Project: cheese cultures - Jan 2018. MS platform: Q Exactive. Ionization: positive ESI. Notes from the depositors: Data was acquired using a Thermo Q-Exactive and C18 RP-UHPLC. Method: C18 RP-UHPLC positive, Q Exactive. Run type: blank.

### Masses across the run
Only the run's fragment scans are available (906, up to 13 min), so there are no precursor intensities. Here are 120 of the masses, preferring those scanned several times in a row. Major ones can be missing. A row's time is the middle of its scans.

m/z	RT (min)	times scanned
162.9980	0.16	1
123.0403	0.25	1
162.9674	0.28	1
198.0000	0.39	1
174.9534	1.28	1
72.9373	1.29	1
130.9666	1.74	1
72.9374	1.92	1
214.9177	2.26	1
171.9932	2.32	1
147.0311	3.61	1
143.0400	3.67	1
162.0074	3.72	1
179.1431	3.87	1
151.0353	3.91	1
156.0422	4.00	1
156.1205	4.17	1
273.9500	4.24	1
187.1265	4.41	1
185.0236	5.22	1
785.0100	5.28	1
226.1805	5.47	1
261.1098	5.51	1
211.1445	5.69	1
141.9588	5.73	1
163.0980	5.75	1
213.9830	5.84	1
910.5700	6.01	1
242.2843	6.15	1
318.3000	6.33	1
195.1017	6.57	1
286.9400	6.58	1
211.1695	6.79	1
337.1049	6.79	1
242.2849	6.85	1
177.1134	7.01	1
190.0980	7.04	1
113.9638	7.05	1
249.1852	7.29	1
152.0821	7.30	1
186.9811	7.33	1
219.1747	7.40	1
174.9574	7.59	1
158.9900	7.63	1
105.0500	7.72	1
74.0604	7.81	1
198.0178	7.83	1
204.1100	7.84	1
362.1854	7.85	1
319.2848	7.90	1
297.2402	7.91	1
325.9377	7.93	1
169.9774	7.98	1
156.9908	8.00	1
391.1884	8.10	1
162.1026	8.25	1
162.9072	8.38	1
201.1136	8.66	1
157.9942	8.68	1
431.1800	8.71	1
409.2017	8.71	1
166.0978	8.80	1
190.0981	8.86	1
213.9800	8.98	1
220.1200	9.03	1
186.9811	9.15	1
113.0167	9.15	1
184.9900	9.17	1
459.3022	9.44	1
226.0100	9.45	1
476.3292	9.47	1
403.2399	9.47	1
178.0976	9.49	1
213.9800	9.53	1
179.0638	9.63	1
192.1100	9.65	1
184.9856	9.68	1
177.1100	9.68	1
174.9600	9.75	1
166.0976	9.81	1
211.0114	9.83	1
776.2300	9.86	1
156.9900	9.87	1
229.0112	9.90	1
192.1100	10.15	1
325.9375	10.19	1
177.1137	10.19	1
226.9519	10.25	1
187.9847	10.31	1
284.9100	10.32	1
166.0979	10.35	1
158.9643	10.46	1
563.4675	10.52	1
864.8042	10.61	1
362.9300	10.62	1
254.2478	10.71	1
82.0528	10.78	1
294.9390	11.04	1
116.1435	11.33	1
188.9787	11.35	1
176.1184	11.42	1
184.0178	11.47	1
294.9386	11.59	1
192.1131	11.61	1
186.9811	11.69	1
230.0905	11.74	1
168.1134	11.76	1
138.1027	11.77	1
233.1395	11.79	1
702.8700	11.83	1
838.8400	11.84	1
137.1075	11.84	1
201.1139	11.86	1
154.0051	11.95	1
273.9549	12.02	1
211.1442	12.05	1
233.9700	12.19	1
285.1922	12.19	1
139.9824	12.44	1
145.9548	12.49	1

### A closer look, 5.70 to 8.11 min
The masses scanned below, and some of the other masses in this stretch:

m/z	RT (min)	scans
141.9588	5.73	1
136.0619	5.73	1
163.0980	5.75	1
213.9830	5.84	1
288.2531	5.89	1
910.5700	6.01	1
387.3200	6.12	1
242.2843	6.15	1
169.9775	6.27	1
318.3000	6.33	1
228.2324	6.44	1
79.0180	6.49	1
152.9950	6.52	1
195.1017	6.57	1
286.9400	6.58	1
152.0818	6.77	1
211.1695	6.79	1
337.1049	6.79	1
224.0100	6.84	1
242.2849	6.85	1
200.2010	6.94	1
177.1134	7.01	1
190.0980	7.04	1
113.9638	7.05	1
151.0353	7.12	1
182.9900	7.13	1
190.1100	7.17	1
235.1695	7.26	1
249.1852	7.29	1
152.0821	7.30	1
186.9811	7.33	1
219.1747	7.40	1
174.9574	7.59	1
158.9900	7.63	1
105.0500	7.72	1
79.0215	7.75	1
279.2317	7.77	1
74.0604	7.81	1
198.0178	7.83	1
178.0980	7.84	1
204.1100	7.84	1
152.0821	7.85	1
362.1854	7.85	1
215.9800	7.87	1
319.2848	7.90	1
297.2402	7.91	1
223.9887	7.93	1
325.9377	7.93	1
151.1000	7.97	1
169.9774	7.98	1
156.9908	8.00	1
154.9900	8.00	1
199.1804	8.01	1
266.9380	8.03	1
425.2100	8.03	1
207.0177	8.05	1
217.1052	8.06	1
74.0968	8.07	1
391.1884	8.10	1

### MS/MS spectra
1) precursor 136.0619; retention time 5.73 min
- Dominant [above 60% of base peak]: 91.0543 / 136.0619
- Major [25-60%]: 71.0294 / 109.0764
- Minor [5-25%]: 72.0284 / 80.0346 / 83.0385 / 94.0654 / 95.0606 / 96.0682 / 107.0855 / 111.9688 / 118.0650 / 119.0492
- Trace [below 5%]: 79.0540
Tentative composition C5H6N5+. The call may need more than this one scan.

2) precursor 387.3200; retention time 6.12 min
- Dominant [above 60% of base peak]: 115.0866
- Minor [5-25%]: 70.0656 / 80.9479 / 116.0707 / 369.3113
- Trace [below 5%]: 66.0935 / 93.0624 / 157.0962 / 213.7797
Tentatively 3-hydroxyhexadecanoyl ornithine, CCCCCCCCCCCCCC(O)CC(=O)NC(CCCN)C(=O)O or a related isomer (C21H42N2O4, [M+H]+). Class: Carboxylic acids and derivatives.
Fragment ions:
369.3113 C21H41N2O3+
116.0707 C5H10NO2+
115.0866 C5H11N2O+
70.0656 C4H8N+

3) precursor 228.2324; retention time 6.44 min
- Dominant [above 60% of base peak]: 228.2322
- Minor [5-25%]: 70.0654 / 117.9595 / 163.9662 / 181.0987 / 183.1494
Likely formula C14H29NO ([M+H]+, ion C14H30NO+).

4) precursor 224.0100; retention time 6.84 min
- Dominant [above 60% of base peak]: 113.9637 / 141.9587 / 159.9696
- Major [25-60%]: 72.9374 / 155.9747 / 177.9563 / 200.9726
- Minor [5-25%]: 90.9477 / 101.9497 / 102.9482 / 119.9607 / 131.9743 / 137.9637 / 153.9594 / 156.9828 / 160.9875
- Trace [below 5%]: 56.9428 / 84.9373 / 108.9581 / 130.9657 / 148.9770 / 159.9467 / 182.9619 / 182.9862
Likely inorganic or metal-containing ion.

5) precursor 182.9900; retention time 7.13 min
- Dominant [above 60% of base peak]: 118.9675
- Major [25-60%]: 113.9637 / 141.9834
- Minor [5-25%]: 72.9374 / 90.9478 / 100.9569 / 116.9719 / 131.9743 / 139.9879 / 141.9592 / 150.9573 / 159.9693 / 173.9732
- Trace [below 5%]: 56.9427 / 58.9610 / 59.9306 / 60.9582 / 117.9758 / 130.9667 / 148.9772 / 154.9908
Likely inorganic or metal-containing ion.

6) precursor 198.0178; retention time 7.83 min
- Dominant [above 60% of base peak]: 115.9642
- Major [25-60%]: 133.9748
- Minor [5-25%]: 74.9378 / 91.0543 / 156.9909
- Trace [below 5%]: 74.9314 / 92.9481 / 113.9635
Likely inorganic or metal-containing ion.

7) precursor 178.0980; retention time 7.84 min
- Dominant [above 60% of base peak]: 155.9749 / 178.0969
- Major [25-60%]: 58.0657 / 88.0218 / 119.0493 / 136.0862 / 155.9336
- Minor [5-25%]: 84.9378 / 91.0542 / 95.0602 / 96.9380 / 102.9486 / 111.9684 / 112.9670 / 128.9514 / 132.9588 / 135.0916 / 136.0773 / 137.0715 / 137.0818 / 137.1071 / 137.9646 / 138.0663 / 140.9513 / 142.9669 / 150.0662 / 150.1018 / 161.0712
Tentative composition C9H12N3O+. The call may need more than this one scan.

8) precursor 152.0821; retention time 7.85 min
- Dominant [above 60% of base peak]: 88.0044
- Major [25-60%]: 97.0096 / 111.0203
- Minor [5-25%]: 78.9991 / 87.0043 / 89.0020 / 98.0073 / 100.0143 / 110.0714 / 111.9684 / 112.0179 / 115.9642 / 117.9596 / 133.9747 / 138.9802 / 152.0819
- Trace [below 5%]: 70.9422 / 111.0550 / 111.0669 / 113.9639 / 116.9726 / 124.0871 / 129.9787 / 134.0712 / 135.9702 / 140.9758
Tentative composition C7H10N3O+. The call may need more than this one scan. Some main peaks are unassigned, so the spectrum may be mixed.

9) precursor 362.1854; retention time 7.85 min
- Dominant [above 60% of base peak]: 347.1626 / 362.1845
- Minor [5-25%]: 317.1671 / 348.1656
Tentative composition C22H24N3O2+. A better scan would help confirm this.
Fragment ions:
362.1845 C22H24N3O2+ (precursor)
347.1626 C21H21N3O2+•

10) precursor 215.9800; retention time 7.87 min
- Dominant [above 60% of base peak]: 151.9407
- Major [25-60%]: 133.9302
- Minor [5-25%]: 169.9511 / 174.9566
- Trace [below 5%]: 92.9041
Likely inorganic or metal-containing ion.

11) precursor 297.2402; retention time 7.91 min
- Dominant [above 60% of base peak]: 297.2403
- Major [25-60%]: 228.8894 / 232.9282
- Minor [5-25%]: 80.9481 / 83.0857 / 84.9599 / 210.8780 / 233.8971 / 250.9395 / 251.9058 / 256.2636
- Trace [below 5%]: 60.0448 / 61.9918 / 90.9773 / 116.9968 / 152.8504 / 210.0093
Ion formula C16H34NaO3+; adduct and structure open. This ion alone may not settle the call. Some main peaks are unassigned, so the spectrum may be mixed.

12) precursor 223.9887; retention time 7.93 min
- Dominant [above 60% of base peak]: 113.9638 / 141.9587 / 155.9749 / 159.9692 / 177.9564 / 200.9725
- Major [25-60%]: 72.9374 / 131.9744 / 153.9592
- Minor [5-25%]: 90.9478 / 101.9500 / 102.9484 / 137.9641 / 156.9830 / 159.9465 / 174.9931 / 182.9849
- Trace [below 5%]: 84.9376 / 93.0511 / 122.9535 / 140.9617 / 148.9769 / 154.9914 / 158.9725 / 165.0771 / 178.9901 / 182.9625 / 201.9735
Likely inorganic or metal-containing ion.

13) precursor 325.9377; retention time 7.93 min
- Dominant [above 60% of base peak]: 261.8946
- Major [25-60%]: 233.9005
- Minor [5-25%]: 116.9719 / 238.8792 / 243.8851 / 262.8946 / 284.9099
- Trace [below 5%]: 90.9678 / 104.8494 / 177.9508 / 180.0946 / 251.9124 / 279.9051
Likely inorganic or metal-containing ion.

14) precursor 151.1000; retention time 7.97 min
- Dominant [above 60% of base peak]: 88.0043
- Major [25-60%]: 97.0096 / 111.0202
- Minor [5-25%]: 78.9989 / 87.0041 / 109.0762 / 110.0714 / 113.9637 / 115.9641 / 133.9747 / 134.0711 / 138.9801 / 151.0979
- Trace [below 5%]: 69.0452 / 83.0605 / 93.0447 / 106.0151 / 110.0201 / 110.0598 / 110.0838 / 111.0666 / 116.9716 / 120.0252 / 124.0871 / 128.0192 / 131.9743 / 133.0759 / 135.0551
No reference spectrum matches. Formula: undetermined.

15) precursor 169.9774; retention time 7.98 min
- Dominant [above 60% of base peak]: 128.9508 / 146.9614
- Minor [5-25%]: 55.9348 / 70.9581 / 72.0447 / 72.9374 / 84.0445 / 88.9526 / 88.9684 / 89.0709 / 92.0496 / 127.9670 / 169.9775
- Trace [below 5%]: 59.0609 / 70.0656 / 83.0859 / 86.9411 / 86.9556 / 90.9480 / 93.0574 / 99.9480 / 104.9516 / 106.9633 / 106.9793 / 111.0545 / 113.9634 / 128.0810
Likely inorganic or metal-containing ion.

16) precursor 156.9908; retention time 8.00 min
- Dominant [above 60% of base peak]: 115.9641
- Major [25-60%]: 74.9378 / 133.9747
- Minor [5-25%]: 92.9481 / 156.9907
Likely inorganic or metal-containing ion.

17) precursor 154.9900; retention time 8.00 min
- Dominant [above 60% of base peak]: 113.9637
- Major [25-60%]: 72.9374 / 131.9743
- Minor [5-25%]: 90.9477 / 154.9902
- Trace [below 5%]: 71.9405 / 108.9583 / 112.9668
Likely inorganic or metal-containing ion.

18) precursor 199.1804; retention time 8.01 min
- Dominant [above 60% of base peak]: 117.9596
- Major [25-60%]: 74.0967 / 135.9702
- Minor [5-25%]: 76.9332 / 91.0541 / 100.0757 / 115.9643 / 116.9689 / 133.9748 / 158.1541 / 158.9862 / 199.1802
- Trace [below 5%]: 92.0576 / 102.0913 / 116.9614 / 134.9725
Likely formula C11H22N2O ([M+H]+, ion C11H23N2O+). Some main peaks are unassigned, so the spectrum may be mixed.

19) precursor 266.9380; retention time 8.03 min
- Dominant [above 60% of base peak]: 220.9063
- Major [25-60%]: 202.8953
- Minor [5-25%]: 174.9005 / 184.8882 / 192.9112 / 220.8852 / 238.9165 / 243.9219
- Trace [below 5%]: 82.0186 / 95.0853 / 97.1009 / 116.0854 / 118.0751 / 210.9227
Likely inorganic or metal-containing ion.

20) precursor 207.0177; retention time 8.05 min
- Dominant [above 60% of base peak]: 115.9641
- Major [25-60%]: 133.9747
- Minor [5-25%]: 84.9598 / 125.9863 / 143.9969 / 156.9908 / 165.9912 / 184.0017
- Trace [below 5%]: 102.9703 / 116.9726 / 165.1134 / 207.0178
Likely inorganic or metal-containing ion.

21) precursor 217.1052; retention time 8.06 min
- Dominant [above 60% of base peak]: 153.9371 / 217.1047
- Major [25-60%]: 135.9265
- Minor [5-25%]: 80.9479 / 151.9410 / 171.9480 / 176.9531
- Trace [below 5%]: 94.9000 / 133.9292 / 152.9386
Likely inorganic or metal-containing ion.

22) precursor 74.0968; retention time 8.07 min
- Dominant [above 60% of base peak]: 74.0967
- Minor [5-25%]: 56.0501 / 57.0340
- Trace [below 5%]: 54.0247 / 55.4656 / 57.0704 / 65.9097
Tentative composition C4H12N+. Possibly formed in the source.

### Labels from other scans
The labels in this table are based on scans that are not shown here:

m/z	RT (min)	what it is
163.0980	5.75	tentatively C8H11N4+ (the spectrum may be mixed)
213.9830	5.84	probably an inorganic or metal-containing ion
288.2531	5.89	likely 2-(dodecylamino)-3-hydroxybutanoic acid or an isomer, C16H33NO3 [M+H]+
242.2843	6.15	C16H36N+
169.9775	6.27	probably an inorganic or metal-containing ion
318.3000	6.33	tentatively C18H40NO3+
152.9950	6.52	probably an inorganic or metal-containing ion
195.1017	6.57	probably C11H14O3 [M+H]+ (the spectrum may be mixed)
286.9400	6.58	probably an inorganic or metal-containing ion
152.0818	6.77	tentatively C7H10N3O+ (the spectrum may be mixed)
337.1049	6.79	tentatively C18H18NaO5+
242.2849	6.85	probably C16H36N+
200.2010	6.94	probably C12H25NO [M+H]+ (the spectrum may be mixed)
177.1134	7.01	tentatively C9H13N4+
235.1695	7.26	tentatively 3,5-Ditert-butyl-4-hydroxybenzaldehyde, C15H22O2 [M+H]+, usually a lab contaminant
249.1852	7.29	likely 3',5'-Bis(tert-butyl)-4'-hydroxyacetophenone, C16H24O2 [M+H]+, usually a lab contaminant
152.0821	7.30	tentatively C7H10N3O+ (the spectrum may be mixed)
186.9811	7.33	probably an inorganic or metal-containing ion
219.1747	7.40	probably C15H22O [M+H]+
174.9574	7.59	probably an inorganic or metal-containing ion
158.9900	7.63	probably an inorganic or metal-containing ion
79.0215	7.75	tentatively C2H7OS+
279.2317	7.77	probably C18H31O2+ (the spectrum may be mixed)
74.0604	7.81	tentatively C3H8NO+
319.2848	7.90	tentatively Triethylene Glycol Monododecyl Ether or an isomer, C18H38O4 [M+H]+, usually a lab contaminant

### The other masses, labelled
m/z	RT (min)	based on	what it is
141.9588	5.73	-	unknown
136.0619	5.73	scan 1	tentatively C5H6N5+
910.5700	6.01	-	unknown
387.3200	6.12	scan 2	tentatively 3-hydroxyhexadecanoyl ornithine or an isomer, C21H42N2O4 [M+H]+
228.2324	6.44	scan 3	probably C14H29NO [M+H]+
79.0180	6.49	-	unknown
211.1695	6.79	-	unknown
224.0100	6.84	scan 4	probably an inorganic or metal-containing ion
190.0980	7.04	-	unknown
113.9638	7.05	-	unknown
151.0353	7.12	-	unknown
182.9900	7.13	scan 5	probably an inorganic or metal-containing ion
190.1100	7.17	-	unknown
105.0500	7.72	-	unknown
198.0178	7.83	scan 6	probably an inorganic or metal-containing ion
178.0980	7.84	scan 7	tentatively C9H12N3O+
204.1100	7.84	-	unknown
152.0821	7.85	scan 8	tentatively C7H10N3O+ (the spectrum may be mixed)
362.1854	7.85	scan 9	tentatively C22H24N3O2+
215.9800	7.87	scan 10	probably an inorganic or metal-containing ion
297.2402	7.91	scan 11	probably C16H34NaO3+ (the spectrum may be mixed)
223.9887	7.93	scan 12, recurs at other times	probably an inorganic or metal-containing ion (perhaps background, or a peak's tail)
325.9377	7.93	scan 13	probably an inorganic or metal-containing ion
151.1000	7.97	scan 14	unknown
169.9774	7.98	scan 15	probably an inorganic or metal-containing ion
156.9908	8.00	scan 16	probably an inorganic or metal-containing ion
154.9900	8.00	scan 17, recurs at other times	probably an inorganic or metal-containing ion (perhaps background, or a peak's tail)
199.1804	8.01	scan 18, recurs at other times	probably C11H22N2O [M+H]+ (the spectrum may be mixed) (perhaps background, or a peak's tail)
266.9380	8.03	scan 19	probably an inorganic or metal-containing ion
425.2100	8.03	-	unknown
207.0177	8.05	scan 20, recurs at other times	probably an inorganic or metal-containing ion (perhaps background, or a peak's tail)
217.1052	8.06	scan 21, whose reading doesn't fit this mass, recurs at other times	unknown (perhaps background, or a peak's tail)
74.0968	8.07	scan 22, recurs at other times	tentatively C4H12N+ (perhaps background, or a peak's tail)
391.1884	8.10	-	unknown